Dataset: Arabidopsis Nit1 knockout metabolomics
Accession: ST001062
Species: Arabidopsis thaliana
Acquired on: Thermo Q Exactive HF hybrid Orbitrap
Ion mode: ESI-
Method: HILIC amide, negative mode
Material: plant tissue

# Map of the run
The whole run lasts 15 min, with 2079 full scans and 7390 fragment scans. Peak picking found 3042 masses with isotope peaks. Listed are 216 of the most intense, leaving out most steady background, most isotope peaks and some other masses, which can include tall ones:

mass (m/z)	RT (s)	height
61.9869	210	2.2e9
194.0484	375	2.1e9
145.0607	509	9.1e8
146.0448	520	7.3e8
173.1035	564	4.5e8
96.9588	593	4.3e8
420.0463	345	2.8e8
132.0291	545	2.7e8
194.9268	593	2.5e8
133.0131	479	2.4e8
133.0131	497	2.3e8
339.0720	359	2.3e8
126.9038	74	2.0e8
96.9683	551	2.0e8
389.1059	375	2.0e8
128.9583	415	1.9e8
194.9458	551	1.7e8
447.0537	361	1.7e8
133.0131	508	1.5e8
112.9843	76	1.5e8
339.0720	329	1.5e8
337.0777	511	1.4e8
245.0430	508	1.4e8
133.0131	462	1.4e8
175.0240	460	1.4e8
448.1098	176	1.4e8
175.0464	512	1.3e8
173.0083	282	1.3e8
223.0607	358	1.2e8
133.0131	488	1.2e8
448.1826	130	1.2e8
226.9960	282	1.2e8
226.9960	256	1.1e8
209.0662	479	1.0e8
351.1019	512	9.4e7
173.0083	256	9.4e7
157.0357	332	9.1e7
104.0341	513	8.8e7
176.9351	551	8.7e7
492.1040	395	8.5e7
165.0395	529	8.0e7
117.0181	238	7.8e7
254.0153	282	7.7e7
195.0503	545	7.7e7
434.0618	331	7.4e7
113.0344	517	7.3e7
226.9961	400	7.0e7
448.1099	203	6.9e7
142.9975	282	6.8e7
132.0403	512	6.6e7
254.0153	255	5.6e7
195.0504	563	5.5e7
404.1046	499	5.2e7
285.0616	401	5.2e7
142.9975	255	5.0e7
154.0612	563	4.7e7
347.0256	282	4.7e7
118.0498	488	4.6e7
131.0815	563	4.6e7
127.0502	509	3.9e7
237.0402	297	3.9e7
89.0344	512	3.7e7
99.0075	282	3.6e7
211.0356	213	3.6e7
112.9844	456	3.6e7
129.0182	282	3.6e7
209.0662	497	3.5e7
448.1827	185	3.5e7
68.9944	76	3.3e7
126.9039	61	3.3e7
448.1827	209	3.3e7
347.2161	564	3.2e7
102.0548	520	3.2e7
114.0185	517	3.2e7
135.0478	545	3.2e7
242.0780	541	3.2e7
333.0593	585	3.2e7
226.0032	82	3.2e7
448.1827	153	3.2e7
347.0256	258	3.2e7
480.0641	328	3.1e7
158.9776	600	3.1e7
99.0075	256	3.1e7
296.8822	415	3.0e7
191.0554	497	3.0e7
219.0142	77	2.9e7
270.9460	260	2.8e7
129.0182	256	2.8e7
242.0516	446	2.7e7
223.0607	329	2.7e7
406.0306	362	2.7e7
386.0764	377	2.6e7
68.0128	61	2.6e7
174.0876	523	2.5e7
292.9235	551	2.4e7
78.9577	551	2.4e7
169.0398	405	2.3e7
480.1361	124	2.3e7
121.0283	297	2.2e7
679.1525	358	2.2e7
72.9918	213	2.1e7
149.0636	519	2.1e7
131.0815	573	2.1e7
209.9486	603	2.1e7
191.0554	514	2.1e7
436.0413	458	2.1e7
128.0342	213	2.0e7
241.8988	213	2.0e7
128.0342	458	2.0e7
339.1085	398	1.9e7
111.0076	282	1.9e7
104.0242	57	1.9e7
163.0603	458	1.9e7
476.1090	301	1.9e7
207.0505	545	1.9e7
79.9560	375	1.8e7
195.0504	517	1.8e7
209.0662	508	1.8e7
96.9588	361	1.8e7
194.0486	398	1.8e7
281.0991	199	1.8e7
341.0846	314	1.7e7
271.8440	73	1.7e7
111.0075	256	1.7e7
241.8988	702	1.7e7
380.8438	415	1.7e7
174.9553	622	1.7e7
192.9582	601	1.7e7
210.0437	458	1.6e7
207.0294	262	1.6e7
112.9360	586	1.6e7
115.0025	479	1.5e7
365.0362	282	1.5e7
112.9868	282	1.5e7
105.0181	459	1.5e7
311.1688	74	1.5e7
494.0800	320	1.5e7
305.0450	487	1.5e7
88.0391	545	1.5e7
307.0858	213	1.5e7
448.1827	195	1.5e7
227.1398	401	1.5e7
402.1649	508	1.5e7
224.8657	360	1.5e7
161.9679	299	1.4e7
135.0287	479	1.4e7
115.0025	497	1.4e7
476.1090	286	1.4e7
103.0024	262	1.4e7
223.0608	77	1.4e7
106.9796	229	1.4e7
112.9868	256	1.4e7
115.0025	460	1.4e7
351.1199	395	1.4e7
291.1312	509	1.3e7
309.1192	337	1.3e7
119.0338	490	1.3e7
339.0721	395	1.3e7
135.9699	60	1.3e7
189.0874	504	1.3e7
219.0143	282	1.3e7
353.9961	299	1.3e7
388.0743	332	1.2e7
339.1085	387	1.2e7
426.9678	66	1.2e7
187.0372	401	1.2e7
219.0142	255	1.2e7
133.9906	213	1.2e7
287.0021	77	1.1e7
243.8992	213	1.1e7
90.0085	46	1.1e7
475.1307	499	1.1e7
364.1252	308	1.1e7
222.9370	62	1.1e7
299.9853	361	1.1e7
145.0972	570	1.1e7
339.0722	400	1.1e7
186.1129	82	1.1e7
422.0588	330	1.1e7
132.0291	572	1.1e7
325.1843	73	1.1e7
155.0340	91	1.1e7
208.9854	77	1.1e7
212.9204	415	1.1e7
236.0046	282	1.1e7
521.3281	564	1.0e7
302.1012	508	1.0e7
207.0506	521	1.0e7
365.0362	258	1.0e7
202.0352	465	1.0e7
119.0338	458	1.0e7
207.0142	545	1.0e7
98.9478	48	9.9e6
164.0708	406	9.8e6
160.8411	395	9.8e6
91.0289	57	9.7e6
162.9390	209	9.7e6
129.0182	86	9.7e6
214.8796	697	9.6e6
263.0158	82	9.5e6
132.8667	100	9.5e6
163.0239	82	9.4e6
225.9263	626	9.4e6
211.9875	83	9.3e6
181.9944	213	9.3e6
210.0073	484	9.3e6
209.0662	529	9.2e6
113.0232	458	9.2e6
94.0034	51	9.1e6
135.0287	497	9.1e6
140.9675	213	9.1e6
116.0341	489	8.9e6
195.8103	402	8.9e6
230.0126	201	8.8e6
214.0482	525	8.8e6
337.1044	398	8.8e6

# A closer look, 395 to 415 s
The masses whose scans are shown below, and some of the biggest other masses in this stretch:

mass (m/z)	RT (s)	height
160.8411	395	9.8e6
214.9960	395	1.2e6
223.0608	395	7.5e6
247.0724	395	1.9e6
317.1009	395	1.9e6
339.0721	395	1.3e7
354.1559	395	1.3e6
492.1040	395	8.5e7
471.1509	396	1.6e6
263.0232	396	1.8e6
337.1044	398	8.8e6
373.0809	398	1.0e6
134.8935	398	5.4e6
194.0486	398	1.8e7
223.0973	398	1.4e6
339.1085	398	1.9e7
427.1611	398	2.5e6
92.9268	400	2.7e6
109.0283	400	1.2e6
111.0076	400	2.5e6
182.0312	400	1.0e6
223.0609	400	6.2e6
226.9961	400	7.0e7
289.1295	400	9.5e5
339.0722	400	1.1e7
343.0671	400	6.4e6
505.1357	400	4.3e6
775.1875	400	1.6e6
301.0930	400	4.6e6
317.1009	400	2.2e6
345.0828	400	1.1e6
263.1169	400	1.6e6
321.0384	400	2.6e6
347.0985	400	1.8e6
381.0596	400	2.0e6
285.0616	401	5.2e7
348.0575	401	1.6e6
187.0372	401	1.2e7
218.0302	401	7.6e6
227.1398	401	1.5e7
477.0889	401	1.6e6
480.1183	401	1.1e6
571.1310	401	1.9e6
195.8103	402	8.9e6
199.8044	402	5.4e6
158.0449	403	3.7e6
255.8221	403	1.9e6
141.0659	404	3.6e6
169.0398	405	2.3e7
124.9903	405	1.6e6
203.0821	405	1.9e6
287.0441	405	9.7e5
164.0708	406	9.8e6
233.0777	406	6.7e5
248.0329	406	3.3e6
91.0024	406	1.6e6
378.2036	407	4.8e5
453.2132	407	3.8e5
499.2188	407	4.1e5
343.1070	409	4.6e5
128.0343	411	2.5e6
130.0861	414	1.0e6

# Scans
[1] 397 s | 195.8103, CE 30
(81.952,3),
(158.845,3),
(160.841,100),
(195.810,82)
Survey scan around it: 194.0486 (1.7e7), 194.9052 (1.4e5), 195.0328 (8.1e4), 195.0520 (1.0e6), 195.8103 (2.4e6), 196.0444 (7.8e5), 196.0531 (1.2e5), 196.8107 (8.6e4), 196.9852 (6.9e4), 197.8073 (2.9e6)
Likely inorganic or metal-containing ion. A better scan would help confirm this.

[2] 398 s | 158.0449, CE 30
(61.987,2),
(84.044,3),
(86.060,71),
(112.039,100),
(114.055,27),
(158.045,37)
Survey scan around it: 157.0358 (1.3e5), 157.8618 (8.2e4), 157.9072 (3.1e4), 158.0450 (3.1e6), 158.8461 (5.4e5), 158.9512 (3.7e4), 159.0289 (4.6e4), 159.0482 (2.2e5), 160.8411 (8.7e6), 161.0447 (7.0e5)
Fragment formulas: 114.055 C5H8NO2-, 112.039 C5H6NO2-, 86.060 C4H8NO-. The ion is C6H8NO4-.

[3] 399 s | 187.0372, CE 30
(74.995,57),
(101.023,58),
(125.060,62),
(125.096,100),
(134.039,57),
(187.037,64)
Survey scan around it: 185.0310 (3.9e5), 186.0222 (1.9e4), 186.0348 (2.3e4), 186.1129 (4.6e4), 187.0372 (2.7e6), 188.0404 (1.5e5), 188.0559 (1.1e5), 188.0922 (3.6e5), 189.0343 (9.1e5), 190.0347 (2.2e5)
Likely inorganic or metal-containing ion. A better scan would help confirm this.

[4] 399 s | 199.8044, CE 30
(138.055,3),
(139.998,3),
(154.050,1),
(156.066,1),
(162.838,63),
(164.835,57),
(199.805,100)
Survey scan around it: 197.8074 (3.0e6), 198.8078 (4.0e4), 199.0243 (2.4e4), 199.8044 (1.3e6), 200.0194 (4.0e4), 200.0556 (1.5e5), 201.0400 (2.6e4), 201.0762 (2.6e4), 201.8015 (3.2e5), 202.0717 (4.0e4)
Likely inorganic or metal-containing ion. A better scan would help confirm this.

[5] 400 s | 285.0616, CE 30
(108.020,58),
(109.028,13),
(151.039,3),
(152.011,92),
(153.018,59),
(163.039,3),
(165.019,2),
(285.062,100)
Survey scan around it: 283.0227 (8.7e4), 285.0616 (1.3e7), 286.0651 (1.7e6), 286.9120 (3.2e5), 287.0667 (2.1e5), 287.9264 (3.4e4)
Fragment formulas: 153.018 C7H5O4-, 109.028 C6H5O2-. The ion is C12H13O8-. Likely class: Organooxygen compounds.

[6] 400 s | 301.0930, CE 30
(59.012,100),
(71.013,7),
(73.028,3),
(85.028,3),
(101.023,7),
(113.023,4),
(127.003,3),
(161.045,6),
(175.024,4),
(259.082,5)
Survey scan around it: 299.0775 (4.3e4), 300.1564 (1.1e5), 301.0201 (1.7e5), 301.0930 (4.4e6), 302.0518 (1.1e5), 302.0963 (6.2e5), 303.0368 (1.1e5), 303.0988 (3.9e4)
Fragments: 161.045 C6H9O5-, 101.023 C4H5O3-, 71.013 C3H3O2-, 59.012 C2H3O2-. The ion is C13H17O8-.

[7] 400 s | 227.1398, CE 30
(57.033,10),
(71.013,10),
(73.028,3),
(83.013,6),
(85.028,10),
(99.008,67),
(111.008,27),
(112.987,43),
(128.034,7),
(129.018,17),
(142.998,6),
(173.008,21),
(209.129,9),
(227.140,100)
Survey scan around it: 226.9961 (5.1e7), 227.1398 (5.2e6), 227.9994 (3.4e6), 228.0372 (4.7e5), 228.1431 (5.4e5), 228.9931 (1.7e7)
Fragments: 209.129 C11H17N2O2-, 111.008 C5H3O3-, 99.008 C4H3O3-, 85.028 C4H5O2-, 71.013 C3H3O2-, 57.033 C3H5O-. Ion C11H19N2O3-, likely [M-H]- of C11H20N2O3; structure open. Likely class: Carboxylic acids and derivatives. The spectrum may be mixed.
Candidates for C11H20N2O3 [M-H]-, with the chance of each:
- 2-amino-5-(cyclohexylamino)-5-oxopentanoic acid, NC(CCC(=O)NC1CCCCC1)C(=O)O: 0.44
- none of these: 0.56

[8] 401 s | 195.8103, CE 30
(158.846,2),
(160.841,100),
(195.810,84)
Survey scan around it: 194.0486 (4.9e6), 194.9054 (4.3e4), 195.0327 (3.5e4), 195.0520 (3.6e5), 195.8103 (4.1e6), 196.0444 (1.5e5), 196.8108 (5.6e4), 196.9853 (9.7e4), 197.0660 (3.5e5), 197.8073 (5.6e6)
Likely inorganic or metal-containing ion.

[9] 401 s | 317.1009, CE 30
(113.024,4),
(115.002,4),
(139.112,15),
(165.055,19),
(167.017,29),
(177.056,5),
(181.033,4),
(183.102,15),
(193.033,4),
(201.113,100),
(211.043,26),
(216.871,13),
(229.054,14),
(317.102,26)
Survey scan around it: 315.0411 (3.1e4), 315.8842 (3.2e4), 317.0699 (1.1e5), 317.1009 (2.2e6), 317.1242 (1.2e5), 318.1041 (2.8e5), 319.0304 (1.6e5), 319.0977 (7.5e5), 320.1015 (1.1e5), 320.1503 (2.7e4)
Tentative formulas, best first: C11H22ClO8- 0.26; C12H17N2O8- 0.14.

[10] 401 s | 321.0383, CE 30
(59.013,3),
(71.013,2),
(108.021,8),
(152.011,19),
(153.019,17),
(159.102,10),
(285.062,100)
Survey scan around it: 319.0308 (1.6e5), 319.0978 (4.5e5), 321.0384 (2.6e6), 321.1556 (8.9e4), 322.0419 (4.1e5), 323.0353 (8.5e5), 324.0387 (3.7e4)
Appears at about the same time as scan 5, and the two masses fit one molecule, C12H14O8, as [M-H]- there and [M+Cl]- here. So this ion is probably C12H14ClO8-.

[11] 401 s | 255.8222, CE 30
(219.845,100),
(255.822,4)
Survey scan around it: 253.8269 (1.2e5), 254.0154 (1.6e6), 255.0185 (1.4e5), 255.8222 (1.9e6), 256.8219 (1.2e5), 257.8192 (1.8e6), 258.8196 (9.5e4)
Likely inorganic or metal-containing ion. A better scan would help confirm this.

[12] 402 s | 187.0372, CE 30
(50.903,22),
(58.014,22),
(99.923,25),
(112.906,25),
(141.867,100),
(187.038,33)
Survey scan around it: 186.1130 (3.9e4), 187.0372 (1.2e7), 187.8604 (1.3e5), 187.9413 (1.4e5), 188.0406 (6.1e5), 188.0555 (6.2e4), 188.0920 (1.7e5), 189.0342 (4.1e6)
Likely inorganic or metal-containing ion.

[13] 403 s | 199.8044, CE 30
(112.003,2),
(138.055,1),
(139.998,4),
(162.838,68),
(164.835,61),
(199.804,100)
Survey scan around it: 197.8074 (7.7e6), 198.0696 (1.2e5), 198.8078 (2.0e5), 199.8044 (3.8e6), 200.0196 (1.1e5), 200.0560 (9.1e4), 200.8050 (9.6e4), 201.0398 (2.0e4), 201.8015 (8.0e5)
Likely inorganic or metal-containing ion.

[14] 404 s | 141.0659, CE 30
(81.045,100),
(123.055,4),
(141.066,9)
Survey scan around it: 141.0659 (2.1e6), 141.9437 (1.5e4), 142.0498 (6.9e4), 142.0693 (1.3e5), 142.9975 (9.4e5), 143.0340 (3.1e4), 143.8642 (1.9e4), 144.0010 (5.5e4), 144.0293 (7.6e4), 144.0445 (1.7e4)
The ion is C6H9N2O2-.

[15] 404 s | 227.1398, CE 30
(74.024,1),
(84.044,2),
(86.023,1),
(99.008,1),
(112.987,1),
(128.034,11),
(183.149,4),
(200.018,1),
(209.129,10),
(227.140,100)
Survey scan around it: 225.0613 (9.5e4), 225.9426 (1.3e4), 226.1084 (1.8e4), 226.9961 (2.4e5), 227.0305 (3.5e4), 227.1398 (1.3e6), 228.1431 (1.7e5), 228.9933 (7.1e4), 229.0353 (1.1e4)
Neutral losses: CO2 to 183.149. Assigned ions: 209.129 C11H17N2O2-, 183.149 C10H19N2O-, 128.034 C5H6NO3-. [M-H]- of C11H20N2O3; best candidate, uncertain: 2-amino-5-(cyclohexylamino)-5-oxopentanoic acid, NC(CCC(=O)NC1CCCCC1)C(=O)O. Likely class: Carboxylic acids and derivatives.
Candidates for C11H20N2O3 [M-H]-, with the chance of each:
- 2-amino-5-(cyclohexylamino)-5-oxopentanoic acid, NC(CCC(=O)NC1CCCCC1)C(=O)O: 0.61
- none of these: 0.39

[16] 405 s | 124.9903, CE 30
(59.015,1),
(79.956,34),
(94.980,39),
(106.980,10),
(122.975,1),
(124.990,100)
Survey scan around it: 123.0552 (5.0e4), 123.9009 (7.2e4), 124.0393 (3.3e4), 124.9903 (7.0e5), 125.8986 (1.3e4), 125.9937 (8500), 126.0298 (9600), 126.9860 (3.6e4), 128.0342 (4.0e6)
Likely inorganic or metal-containing ion.

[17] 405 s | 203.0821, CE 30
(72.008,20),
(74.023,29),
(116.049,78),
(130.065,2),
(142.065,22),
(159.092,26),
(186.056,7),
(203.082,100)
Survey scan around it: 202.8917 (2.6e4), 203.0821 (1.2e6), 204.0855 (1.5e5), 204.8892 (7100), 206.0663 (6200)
Assigned product ions: 159.092 C10H11N2-, 142.065 C10H8N-, 116.049 C8H6N-, 74.023 C2H4NO2-. Tryptophan, C11H12N2O2, [M-H]-, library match (level 2). SMILES NC(Cc1c[nH]c2ccccc12)C(=O)O

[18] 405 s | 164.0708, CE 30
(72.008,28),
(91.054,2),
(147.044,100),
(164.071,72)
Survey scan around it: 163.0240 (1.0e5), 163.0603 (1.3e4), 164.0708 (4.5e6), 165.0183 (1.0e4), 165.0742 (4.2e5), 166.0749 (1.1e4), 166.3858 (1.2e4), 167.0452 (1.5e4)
Fragments: 147.044 C9H7O2-, 72.008 C2H2NO2-. C9H11NO2, seen as [M-H]-; assigned to Phenylalanine, NC(Cc1ccccc1)C(=O)O. Likely class: Carboxylic acids and derivatives.
Candidates for C9H11NO2 [M-H]-, with the chance of each:
- Phenylalanine, NC(Cc1ccccc1)C(=O)O: 0.97
- none of these: 0.03

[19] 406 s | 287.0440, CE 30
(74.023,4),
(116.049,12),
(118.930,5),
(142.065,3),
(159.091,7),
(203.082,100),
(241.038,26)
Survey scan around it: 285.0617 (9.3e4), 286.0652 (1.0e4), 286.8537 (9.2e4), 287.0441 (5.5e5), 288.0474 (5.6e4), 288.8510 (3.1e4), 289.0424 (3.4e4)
Tentative formulas, best first: C11H12ClN2O5- 0.26.

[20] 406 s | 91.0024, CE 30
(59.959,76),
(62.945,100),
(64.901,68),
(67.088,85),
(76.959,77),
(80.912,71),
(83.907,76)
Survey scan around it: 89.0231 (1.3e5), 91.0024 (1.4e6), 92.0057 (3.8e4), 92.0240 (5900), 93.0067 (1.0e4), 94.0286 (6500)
Likely inorganic or metal-containing ion.

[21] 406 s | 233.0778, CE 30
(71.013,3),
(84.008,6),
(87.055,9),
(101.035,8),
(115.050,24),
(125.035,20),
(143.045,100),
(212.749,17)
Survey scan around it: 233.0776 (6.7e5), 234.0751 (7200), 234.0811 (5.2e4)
Assigned ions: 143.045 C5H7N2O3-, 125.035 C5H5N2O2-, 115.050 C4H7N2O2-, 87.055 C3H7N2O-. [M-H]- of C8H14N2O6; best candidate, uncertain: O=CNCC(=O)NC1OC(CO)C(O)C1O. Likely class: Carboxylic acids and derivatives.
Candidates for C8H14N2O6 [M-H]-, with the chance of each:
- O=CNCC(=O)NC1OC(CO)C(O)C1O: 0.53
- NC(=O)CN(C=O)C1OC(CO)C(O)C1O: 0.03
- O=CNCC(=O)NC1OCC(O)C(O)C1O (in silico): 0.03
- none of these: 0.41

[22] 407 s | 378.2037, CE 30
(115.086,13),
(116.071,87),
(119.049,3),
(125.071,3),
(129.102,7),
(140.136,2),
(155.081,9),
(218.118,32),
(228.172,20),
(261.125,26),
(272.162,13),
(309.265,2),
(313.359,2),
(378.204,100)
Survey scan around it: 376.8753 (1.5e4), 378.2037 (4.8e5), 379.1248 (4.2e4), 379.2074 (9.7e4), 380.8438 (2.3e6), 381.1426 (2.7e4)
Assigned ions: 272.162 C17H22NO2-, 228.172 C16H22N-, 218.118 C13H16NO2-, 155.081 C7H11N2O2-, 116.071 C5H10NO2-, 115.086 C5H11N2O-. The ion is C19H28N3O5-.

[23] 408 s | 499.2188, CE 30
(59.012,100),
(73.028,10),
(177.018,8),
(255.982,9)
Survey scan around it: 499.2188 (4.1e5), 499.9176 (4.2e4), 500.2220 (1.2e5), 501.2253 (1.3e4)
Tentative composition C24H35O11-. This ion alone may not settle the call.

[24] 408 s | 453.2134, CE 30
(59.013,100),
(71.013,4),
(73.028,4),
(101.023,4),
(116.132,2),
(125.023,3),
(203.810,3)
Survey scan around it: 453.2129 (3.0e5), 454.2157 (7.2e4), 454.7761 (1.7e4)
Fragments: 101.023 C4H5O3-, 59.013 C2H3O2-. Tentative composition C23H33O9-.

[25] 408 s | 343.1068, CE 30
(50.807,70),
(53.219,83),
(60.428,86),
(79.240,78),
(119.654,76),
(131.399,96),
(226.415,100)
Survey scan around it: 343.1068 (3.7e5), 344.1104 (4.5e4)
Tentative composition C12H23O9S-. A better scan would help confirm this. Much of the strong signal is not assigned to this ion.

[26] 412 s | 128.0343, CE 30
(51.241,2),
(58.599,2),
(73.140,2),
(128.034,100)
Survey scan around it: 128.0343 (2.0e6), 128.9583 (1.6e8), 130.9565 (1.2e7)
The ion is C5H6NO3-. A better scan would help confirm this.

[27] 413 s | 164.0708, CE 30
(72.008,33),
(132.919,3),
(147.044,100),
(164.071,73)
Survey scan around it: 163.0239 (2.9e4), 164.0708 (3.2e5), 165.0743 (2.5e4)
Peaks explained: 147.044 C9H7O2-, 72.008 C2H2NO2-. Ion C9H10NO2-, likely [M-H]- of C9H11NO2; structure open.
Candidates for C9H11NO2 [M-H]-, with the chance of each:
- Phenylalanine, NC(Cc1ccccc1)C(=O)O: 0.10
- none of these: 0.90

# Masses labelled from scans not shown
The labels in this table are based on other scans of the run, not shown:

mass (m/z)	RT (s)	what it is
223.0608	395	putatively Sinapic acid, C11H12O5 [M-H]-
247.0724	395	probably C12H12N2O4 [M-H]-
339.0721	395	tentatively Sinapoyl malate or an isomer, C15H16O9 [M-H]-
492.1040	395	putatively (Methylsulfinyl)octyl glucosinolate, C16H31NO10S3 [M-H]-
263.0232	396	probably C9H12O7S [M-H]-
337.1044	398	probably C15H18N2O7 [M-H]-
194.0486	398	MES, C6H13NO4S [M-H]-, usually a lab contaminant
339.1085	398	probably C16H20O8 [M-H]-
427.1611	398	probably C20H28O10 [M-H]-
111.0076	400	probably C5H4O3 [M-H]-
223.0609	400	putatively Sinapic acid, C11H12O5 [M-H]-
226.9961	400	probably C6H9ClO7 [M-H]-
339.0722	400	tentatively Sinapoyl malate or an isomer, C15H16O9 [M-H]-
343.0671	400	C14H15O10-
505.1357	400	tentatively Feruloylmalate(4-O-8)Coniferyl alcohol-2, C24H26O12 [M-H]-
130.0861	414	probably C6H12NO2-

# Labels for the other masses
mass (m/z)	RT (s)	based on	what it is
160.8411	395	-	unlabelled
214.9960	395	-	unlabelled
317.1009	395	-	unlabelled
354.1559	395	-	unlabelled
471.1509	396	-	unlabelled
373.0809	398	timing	probably [M+Cl]- of the molecule that gives 337.1044 (C15H18N2O7)
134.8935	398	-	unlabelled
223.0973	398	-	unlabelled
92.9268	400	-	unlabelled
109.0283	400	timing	probably an in-source fragment of the molecule that gives 285.0616 (C12H14O8)
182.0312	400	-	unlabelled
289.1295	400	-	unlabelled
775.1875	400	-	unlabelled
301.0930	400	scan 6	C13H17O8-
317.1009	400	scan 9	unlabelled
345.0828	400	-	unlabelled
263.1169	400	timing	probably [M+Cl]- of the molecule that gives 227.1398 (C11H20N2O3)
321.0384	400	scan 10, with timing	probably [M+Cl]- of the molecule that gives 285.0616 (C12H14O8)
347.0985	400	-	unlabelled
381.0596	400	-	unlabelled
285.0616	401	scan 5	C12H13O8-, which with 321.0384, 348.0575, 571.1310 and 109.0283 fits [M-H]- of C12H14O8
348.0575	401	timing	probably [M+NO3]- of the molecule that gives 285.0616 (C12H14O8)
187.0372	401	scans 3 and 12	probably an inorganic or metal-containing ion
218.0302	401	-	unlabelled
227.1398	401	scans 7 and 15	tentatively 2-amino-5-(cyclohexylamino)-5-oxopentanoic acid, C11H20N2O3 [M-H]-
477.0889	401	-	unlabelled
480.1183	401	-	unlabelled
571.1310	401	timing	probably [2M-H]- of the molecule that gives 285.0616 (C12H14O8)
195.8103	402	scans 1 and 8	probably an inorganic or metal-containing ion
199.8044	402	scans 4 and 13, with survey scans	probably an isotope peak of 197.8073
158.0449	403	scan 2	C6H8NO4-
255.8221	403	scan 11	probably an inorganic or metal-containing ion
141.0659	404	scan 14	C6H9N2O2-
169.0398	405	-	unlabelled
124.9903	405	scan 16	probably an inorganic or metal-containing ion
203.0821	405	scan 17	putatively Tryptophan, C11H12N2O2 [M-H]-
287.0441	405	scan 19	unlabelled
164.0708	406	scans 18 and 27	Phenylalanine, C9H11NO2 [M-H]-
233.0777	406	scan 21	tentatively O=CNCC(=O)NC1OC(CO)C(O)C1O, C8H14N2O6 [M-H]-
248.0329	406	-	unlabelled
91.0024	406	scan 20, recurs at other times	probably an inorganic or metal-containing ion (perhaps background, or a peak's tail)
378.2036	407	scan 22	C19H28N3O5-
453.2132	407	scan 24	tentatively C23H33O9-
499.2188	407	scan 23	tentatively C24H35O11-
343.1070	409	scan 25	tentatively C12H23O9S- (the spectrum may be mixed)
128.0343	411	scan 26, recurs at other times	probably C5H6NO3- (perhaps background, or a peak's tail)

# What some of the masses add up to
- At 398 s, 2 masses probably come from one molecule, C15H18N2O7: 337.1044 [M-H]- and 373.0809 [M+Cl]-.
- At 401 s, 5 masses probably come from one molecule, C12H14O8: 285.0616 [M-H]-, 321.0384 [M+Cl]-, 348.0575 [M+NO3]-, 571.1310 [2M-H]- and 109.0283 fragment.
- At 401 s, 2 masses probably come from one molecule, tentatively 2-amino-5-(cyclohexylamino)-5-oxopentanoic acid (C11H20N2O3): 227.1398 [M-H]- and 263.1169 [M+Cl]-.